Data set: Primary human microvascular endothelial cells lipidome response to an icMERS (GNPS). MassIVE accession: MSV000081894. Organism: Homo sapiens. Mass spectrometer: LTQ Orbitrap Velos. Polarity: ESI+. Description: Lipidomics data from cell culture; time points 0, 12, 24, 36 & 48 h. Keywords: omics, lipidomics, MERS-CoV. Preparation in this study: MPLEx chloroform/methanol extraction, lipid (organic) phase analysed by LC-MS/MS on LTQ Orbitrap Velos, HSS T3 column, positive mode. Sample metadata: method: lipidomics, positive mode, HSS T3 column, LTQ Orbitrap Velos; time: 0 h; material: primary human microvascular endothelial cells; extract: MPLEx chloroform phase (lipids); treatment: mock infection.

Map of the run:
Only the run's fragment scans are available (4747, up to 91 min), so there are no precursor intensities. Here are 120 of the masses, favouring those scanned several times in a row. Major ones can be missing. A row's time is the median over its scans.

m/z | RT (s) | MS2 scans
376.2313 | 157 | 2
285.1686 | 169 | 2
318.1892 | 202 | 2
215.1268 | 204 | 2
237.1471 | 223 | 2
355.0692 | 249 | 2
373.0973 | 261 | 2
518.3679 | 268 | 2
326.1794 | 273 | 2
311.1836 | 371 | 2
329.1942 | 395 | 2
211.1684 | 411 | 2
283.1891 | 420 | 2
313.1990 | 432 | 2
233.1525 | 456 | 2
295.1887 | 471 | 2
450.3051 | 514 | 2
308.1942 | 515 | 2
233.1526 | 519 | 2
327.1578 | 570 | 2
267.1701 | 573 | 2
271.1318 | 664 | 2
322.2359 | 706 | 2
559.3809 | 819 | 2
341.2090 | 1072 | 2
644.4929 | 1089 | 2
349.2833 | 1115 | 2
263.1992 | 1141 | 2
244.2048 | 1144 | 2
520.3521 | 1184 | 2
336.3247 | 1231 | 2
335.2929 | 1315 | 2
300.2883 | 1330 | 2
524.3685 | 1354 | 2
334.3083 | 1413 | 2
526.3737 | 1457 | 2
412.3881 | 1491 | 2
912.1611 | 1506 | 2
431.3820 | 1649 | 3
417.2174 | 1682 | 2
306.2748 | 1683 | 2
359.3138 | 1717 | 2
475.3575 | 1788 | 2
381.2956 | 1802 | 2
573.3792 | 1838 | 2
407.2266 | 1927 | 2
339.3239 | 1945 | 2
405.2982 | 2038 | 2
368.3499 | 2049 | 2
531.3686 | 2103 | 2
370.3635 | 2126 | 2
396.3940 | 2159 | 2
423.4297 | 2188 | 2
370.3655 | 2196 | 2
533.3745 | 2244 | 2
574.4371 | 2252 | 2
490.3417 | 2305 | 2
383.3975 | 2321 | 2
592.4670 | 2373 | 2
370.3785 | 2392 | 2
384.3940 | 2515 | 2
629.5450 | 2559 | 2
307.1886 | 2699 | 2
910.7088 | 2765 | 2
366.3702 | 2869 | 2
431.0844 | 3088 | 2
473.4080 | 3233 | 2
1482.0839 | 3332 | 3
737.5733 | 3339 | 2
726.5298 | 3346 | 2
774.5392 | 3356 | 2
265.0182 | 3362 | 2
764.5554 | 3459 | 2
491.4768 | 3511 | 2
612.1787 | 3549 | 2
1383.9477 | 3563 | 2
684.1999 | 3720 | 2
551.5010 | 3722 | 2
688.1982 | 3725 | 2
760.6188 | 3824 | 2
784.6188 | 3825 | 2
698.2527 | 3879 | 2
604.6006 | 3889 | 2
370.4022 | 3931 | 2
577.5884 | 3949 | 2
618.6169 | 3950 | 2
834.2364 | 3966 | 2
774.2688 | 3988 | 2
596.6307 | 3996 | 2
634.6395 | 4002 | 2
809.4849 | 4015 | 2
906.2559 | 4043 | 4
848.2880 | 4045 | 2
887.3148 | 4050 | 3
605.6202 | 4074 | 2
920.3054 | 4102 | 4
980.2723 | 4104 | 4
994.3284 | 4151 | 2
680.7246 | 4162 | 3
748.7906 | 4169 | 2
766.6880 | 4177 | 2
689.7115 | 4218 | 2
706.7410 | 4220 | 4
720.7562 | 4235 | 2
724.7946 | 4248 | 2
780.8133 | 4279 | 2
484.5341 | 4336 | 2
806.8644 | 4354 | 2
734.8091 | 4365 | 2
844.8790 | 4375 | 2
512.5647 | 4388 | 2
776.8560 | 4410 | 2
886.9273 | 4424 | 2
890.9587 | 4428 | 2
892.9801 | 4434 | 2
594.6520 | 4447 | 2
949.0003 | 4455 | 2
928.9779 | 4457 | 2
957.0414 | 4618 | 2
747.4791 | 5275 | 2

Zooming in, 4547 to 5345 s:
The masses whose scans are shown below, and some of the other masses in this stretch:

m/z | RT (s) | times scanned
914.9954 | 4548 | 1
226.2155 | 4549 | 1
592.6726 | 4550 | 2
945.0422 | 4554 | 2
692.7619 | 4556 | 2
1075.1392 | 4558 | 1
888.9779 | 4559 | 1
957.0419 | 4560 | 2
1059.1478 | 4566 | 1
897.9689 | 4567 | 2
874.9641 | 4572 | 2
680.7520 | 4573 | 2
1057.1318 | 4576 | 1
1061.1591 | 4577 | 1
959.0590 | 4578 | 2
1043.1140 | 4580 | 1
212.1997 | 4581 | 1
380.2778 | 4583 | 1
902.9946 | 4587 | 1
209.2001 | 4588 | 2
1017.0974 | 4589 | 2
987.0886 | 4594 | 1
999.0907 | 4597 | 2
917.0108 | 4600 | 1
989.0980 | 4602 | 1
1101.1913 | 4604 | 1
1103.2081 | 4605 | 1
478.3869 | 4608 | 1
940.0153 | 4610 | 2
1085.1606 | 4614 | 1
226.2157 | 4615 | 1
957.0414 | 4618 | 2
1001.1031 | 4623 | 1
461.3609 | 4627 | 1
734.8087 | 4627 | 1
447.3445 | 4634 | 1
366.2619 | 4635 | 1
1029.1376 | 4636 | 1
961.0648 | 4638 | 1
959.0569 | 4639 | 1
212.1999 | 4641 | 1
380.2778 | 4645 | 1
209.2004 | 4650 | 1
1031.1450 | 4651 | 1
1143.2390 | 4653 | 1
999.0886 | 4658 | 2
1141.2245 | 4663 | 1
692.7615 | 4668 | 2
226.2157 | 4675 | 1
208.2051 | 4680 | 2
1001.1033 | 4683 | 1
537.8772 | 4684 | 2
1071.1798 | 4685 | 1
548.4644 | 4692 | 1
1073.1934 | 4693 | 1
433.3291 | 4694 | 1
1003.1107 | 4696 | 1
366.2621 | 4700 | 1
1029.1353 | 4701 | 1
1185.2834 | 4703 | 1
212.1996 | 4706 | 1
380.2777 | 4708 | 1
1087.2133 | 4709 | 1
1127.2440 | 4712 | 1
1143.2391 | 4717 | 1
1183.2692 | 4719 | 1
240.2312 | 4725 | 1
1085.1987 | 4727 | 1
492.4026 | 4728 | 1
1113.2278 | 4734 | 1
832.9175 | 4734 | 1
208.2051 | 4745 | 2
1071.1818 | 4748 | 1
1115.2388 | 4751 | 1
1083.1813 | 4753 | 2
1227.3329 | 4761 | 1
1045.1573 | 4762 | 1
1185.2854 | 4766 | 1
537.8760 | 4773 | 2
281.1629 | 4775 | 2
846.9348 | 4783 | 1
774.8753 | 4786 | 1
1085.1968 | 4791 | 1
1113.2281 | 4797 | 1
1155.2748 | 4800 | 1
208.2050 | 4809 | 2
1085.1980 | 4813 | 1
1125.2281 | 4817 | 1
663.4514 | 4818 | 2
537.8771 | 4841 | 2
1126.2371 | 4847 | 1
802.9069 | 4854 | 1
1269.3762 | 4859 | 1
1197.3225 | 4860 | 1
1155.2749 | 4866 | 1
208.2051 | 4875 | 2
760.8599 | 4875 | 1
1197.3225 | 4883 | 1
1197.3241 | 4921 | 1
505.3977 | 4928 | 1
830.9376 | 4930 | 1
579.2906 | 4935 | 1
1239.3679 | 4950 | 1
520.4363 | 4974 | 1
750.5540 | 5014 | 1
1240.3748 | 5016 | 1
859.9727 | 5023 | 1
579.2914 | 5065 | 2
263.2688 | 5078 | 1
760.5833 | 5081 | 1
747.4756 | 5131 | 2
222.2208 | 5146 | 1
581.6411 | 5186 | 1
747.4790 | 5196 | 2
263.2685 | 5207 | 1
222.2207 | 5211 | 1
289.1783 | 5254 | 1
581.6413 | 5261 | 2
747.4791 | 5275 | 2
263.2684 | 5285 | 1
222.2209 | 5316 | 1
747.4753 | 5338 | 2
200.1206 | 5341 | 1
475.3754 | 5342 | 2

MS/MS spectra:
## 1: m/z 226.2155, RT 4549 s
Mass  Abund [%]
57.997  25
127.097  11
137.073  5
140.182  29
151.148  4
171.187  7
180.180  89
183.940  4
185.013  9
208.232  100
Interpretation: Ion formula probably C14H28NO+. A better scan would help confirm this. Much of the strong signal is not assigned to this ion.

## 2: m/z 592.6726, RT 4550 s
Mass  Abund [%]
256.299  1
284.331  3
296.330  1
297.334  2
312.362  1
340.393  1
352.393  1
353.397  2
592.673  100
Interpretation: Ion formula probably C41H86N+. (p = 0.78). Likely class: Organonitrogen compounds.
Peak formulas, by exact mass: m/z 592.673 precursor; m/z 352.393 C24H50N+; m/z 340.393 C23H50N+; m/z 312.362 C21H46N+; m/z 296.330 C20H42N+; m/z 284.331 C19H42N+; m/z 256.299 C17H38N+
Chance of each structure for C41H86N [M]+: docosyl-heptadecyl-dimethylazanium, CCCCCCCCCCCCCCCCCCCCCC[N+](C)(C)CCCCCCCCCCCCCCCCC (0.18); butyl-methyl-dioctadecylazanium, CCCCCCCCCCCCCCCCCC[N+](C)(CCCC)CCCCCCCCCCCCCCCCCC (0.14); something else (0.68)

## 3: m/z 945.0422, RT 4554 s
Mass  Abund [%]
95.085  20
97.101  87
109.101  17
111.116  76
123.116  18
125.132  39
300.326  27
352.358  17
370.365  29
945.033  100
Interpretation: Small ions: 125.132 C9H17+, 123.116 C9H15+, 111.116 C8H15+, 109.101 C8H13+, 97.101 C7H13+, 95.085 C7H11+.

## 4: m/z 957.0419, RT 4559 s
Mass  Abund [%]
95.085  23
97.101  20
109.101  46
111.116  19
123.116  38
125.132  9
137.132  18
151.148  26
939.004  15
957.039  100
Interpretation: Small ions: 151.148 C11H19+, 137.132 C10H17+, 125.132 C9H17+, 123.116 C9H15+, 111.116 C8H15+, 109.101 C8H13+, 97.101 C7H13+, 95.085 C7H11+.

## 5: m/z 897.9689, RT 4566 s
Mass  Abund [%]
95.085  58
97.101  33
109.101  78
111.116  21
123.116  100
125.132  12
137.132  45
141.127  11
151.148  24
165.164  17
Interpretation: Small ions: 165.164 C12H21+, 151.148 C11H19+, 137.132 C10H17+, 125.132 C9H17+, 123.116 C9H15+, 111.116 C8H15+, 109.101 C8H13+, 97.101 C7H13+, 95.085 C7H11+.

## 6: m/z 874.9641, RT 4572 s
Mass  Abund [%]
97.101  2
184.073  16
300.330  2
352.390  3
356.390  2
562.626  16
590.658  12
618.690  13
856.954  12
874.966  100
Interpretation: Neutral losses: H2O to 856.954. Small ions: 97.101 C7H13+.

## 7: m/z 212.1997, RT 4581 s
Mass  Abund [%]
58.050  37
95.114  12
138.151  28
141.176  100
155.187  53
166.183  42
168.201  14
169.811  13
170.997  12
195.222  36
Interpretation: Ion formula probably C13H26NO+. A better scan would help confirm this.

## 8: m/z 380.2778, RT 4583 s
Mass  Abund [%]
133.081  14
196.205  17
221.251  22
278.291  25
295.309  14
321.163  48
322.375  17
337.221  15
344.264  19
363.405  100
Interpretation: Ion formula probably C22H38NO4+.

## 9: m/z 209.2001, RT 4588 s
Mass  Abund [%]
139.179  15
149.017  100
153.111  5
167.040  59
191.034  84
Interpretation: Ion formula C13H25N2+; adduct and structure open. A better scan would help confirm this. Much of the strong signal is not assigned to this ion.

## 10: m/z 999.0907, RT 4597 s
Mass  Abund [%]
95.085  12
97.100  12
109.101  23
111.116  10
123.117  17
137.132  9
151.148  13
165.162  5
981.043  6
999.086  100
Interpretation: Small ions: 151.148 C11H19+, 137.132 C10H17+, 123.117 C9H15+, 111.116 C8H15+, 109.101 C8H13+, 97.100 C7H13+, 95.085 C7H11+.

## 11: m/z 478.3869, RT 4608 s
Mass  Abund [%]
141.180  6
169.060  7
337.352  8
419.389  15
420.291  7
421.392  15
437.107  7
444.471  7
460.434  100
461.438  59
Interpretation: Ion formula probably C29H52NO4+. A better scan would help confirm this.

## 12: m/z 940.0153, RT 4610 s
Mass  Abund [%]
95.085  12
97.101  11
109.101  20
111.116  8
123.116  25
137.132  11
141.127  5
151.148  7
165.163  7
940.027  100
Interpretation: Small ions: 165.163 C12H21+, 151.148 C11H19+, 141.127 C9H17O+, 137.132 C10H17+, 123.116 C9H15+, 111.116 C8H15+, 109.101 C8H13+, 97.101 C7H13+, 95.085 C7H11+.

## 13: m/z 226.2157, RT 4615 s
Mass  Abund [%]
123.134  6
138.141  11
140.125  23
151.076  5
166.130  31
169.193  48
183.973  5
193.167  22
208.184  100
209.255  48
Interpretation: Ion formula probably C14H28NO+. This ion alone may not settle the call.

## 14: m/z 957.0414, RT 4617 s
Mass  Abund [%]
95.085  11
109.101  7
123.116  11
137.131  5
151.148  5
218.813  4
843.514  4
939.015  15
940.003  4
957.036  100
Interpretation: Small ions: 151.148 C11H19+, 123.116 C9H15+, 109.101 C8H13+, 95.085 C7H11+.

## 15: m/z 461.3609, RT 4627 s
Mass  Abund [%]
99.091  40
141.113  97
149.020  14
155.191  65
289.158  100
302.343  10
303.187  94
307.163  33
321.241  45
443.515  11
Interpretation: Ion formula probably C29H49O4+. This ion alone may not settle the call. Much of the strong signal is not assigned to this ion.

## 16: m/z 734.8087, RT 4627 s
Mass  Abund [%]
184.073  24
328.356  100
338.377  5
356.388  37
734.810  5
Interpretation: Formula candidates: C50H104NO+ 0.72. Assuming C50H104NO+: assigned product ions: 356.388 C23H50NO+, 338.377 C23H48N+, 328.356 C21H46NO+.

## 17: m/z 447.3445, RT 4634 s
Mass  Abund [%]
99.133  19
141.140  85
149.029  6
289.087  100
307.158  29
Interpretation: Ion formula probably C28H47O4+. A better scan would help confirm this. Much of the strong signal is not assigned to this ion.

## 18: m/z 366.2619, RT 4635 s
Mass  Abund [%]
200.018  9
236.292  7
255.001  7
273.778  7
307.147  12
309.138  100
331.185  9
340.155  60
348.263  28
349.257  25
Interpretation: Ion formula probably C21H36NO4+. A better scan would help confirm this. Much of the strong signal is not assigned to this ion.

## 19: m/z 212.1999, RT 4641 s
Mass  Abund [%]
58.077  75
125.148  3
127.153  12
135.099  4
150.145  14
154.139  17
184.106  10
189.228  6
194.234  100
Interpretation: Ion formula probably C13H26NO+.

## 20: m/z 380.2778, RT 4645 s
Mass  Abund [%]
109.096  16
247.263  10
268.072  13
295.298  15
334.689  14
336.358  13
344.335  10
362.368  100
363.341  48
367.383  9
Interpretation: Ion formula probably C22H38NO4+.

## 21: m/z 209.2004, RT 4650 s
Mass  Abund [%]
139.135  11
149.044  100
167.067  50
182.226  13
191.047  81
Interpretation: Ion formula C13H25N2+; adduct and structure open. A better scan would help confirm this. Much of the strong signal is not assigned to this ion.

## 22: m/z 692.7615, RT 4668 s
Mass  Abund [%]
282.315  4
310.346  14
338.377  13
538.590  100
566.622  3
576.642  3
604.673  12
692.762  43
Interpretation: Likely inorganic or metal-containing ion. A better scan would help confirm this. (p = 0.78)

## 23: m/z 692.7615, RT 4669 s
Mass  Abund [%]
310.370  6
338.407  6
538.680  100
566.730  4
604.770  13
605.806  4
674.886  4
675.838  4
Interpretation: Likely inorganic or metal-containing ion. A better scan would help confirm this. (p = 0.78)

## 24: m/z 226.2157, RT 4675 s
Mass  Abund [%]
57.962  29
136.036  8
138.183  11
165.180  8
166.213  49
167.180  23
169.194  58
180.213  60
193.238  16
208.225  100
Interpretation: Ion formula probably C14H28NO+. A better scan would help confirm this. Much of the strong signal is not assigned to this ion.

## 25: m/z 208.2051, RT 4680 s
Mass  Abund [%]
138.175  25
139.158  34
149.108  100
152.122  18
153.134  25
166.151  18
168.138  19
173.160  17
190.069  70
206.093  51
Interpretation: Ion formula probably C14H26N+. Much of the strong signal is not assigned to this ion.

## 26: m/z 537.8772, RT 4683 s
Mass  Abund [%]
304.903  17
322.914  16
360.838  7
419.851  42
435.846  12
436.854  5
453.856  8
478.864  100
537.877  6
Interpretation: Likely inorganic or metal-containing ion. (p = 0.80)

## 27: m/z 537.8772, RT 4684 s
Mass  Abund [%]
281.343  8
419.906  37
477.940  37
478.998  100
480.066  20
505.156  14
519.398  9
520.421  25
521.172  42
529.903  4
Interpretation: Likely inorganic or metal-containing ion. A better scan would help confirm this. (p = 0.78)

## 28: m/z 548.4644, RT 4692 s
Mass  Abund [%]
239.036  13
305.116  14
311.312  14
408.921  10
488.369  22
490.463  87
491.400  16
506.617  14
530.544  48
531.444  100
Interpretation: Ion formula probably C34H62NO4+.

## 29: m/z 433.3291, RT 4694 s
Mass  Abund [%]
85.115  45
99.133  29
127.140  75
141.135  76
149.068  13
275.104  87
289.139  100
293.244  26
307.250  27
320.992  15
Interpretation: Ion formula probably C27H45O4+. A better scan would help confirm this. Much of the strong signal is not assigned to this ion.

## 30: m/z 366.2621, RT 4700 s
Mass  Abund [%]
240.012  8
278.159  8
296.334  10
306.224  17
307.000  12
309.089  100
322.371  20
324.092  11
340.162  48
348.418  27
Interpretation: Ion formula probably C21H36NO4+. Much of the strong signal is not assigned to this ion.

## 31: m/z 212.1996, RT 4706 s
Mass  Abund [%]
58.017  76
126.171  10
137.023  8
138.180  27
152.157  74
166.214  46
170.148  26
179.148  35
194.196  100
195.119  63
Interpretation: Ion formula probably C13H26NO+. Much of the strong signal is not assigned to this ion.

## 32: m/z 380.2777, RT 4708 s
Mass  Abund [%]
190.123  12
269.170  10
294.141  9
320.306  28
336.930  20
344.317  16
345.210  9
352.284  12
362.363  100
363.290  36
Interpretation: Ion formula probably C22H38NO4+. A better scan would help confirm this.

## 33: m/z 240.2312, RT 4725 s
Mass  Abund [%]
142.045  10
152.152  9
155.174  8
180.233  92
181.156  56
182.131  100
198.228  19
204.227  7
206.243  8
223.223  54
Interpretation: Ion formula probably C15H30NO+. A better scan would help confirm this.

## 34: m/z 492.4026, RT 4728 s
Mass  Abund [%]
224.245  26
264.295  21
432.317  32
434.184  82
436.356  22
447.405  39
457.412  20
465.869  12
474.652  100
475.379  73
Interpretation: Ion formula probably C30H54NO4+.

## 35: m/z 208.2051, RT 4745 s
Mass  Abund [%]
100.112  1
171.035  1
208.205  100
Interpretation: Ion formula C14H26N+; adduct and structure open. A better scan would help confirm this. (p = 0.98).
Peak formulas, by exact mass: m/z 208.205 precursor; m/z 100.112 C6H14N+ loss of C8H12

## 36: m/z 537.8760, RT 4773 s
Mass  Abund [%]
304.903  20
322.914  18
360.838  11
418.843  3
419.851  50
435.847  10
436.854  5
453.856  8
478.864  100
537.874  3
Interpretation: Likely inorganic or metal-containing ion. (p = 0.80)

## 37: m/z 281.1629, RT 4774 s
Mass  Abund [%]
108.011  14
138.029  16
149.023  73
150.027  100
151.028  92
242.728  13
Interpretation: Ion formula probably C18H21N2O+. A better scan would help confirm this.

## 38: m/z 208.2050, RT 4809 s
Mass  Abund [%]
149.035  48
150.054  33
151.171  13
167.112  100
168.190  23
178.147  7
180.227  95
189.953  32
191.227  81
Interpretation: Ion formula probably C14H26N+. Much of the strong signal is not assigned to this ion.

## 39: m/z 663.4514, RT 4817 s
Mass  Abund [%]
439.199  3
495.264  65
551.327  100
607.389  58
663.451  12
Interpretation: [M+H]+ of C42H63O4P; probably Tris(2,4-di-tert-butylphenyl)phosphate, CC(C)(C)c1ccc(OP(=O)(Oc2ccc(C(C)(C)C)cc2C(C)(C)C)Oc2ccc(C(C)(C)C)cc2C(C)(C)C)c(C(C)(C)C)c1 or a near isomer. (p = 0.75). Likely class: Organic phosphoric acids and derivatives.
Peak formulas, by exact mass: m/z 663.451 precursor; m/z 607.389 C38H56O4P+ loss of C4H8; m/z 551.327 C34H48O4P+ loss of C8H16; m/z 495.264 C30H40O4P+ loss of C12H24
Chance of each structure for C42H63O4P [M+H]+: Tris(2,4-di-tert-butylphenyl)phosphate, CC(C)(C)c1ccc(OP(=O)(Oc2ccc(C(C)(C)C)cc2C(C)(C)C)Oc2ccc(C(C)(C)C)cc2C(C)(C)C)c(C(C)(C)C)c1 (0.43); tris(3,5-ditert-butylphenyl) phosphate, CC(C)(C)c1cc(OP(=O)(Oc2cc(C(C)(C)C)cc(C(C)(C)C)c2)Oc2cc(C(C)(C)C)cc(C(C)(C)C)c2)cc(C(C)(C)C)c1 (0.04); something else (0.53)

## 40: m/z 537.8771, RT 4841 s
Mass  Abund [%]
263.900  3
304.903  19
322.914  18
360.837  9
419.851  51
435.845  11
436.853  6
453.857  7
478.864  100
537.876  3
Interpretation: Likely inorganic or metal-containing ion. (p = 0.80)

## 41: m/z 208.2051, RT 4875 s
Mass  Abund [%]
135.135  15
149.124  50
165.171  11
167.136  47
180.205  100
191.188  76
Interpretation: Ion formula probably C14H26N+.

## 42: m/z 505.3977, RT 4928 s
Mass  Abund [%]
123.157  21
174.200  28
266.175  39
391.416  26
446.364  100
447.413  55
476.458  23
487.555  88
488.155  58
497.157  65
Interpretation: Ion formula probably C30H53N2O4+.

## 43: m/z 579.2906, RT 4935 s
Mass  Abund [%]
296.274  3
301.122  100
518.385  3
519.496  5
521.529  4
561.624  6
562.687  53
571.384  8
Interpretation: Ion formula probably C32H44NaO8+. A better scan would help confirm this. (p = 0.74).
Peak formulas, by exact mass: m/z 301.122 C21H17O2+

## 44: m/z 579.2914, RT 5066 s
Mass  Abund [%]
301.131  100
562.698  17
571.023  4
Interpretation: Ion formula probably C32H44NaO8+. A better scan would help confirm this.

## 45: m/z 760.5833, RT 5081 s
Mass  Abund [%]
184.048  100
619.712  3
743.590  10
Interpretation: Ion formula probably C42H83NO8P+. A better scan would help confirm this.

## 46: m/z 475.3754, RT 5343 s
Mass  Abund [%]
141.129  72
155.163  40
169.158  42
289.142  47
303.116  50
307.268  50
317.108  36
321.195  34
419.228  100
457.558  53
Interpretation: Ion formula probably C30H51O4+. A better scan would help confirm this. Much of the strong signal is not assigned to this ion.

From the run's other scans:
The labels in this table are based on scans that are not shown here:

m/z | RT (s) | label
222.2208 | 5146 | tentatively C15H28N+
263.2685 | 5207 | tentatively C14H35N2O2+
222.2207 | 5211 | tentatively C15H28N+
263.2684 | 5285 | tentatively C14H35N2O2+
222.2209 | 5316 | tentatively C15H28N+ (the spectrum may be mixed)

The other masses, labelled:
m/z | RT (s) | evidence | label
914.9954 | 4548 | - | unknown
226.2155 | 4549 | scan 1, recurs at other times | tentatively C14H28NO+ (the spectrum may be mixed) (perhaps background, or a peak's tail)
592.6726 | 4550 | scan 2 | tentatively C41H86N+
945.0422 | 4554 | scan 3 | unknown
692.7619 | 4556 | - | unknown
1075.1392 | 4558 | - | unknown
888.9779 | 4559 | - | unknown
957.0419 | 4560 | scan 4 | unknown
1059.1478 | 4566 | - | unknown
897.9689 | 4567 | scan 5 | unknown
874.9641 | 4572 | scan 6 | unknown
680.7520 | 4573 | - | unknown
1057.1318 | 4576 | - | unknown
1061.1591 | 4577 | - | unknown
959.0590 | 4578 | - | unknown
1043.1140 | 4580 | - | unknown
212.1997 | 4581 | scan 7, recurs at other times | tentatively C13H26NO+ (perhaps background, or a peak's tail)
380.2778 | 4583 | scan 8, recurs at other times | tentatively C22H38NO4+ (perhaps background, or a peak's tail)
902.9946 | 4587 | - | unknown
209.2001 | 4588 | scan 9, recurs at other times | probably C13H25N2+ (the spectrum may be mixed) (perhaps background, or a peak's tail)
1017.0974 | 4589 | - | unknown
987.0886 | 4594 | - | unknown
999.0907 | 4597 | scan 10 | unknown
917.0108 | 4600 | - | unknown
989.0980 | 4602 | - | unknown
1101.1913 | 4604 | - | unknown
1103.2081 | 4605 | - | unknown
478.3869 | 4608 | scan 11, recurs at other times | tentatively C29H52NO4+ (perhaps background, or a peak's tail)
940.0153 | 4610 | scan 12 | unknown
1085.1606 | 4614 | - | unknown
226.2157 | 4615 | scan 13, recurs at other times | tentatively C14H28NO+ (perhaps background, or a peak's tail)
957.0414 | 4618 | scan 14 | unknown
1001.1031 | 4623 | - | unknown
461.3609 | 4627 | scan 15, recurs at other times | tentatively C29H49O4+ (the spectrum may be mixed) (perhaps background, or a peak's tail)
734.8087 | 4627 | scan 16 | unknown
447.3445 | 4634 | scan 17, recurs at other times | tentatively C28H47O4+ (the spectrum may be mixed) (perhaps background, or a peak's tail)
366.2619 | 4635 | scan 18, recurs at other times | tentatively C21H36NO4+ (the spectrum may be mixed) (perhaps background, or a peak's tail)
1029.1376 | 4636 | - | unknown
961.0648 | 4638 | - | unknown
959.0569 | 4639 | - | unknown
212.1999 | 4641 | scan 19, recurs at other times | tentatively C13H26NO+ (perhaps background, or a peak's tail)
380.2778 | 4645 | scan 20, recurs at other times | tentatively C22H38NO4+ (perhaps background, or a peak's tail)
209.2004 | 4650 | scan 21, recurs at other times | probably C13H25N2+ (the spectrum may be mixed) (perhaps background, or a peak's tail)
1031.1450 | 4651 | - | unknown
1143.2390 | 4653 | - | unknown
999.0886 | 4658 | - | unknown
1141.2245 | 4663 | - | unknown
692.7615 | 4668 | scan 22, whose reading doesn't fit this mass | unknown
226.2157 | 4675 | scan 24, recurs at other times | tentatively C14H28NO+ (the spectrum may be mixed) (perhaps background, or a peak's tail)
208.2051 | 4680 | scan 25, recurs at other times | tentatively C14H26N+ (the spectrum may be mixed) (perhaps background, or a peak's tail)
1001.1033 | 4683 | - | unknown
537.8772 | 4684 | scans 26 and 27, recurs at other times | probably an inorganic or metal-containing ion (perhaps background, or a peak's tail)
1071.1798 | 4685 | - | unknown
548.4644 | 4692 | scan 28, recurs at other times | tentatively C34H62NO4+ (perhaps background, or a peak's tail)
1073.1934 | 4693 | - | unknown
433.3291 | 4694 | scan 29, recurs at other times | tentatively C27H45O4+ (the spectrum may be mixed) (perhaps background, or a peak's tail)
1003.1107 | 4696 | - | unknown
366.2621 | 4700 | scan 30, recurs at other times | tentatively C21H36NO4+ (the spectrum may be mixed) (perhaps background, or a peak's tail)
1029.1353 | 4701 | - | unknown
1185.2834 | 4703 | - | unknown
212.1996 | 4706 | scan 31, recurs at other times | tentatively C13H26NO+ (the spectrum may be mixed) (perhaps background, or a peak's tail)
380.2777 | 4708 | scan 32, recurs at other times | tentatively C22H38NO4+ (perhaps background, or a peak's tail)
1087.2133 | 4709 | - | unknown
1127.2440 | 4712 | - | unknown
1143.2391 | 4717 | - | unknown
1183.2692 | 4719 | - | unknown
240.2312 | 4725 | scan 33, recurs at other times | tentatively C15H30NO+ (perhaps background, or a peak's tail)
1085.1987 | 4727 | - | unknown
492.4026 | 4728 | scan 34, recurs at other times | tentatively C30H54NO4+ (perhaps background, or a peak's tail)
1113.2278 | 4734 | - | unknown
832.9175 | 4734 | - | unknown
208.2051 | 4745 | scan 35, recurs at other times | probably C14H26N+ (perhaps background, or a peak's tail)
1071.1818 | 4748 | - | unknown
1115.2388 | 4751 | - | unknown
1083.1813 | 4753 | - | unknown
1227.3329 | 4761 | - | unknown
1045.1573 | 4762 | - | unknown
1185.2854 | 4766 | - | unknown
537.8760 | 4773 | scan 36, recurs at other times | probably an inorganic or metal-containing ion (perhaps background, or a peak's tail)
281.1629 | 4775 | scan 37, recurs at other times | tentatively C18H21N2O+ (perhaps background, or a peak's tail)
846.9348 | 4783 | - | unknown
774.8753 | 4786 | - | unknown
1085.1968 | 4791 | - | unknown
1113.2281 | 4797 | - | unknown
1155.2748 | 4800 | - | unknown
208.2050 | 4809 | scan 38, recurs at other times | tentatively C14H26N+ (the spectrum may be mixed) (perhaps background, or a peak's tail)
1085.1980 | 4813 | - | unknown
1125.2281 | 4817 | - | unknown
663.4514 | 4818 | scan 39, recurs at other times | likely Tris(2,4-di-tert-butylphenyl)phosphate or an isomer, C42H63O4P [M+H]+, usually a lab contaminant (perhaps background, or a peak's tail)
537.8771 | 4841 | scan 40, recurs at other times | probably an inorganic or metal-containing ion (perhaps background, or a peak's tail)
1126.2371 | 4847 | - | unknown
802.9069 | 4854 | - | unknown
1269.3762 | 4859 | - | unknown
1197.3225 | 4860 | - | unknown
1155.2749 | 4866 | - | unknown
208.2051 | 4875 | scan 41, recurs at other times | tentatively C14H26N+ (perhaps background, or a peak's tail)
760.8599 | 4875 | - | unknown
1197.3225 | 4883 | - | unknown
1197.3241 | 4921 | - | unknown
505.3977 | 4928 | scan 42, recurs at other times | tentatively C30H53N2O4+ (perhaps background, or a peak's tail)
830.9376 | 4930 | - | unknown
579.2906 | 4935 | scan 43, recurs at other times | tentatively C32H44NaO8+ (perhaps background, or a peak's tail)
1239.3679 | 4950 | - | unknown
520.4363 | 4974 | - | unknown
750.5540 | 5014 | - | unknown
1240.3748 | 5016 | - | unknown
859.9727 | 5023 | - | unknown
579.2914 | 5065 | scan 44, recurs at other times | tentatively C32H44NaO8+ (perhaps background, or a peak's tail)
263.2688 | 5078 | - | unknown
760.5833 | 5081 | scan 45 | tentatively C42H83NO8P+
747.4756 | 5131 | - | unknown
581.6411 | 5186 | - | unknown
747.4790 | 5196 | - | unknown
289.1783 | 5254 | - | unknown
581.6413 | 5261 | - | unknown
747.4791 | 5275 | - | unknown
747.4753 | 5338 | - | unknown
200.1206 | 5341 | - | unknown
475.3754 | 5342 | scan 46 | tentatively C30H51O4+ (the spectrum may be mixed)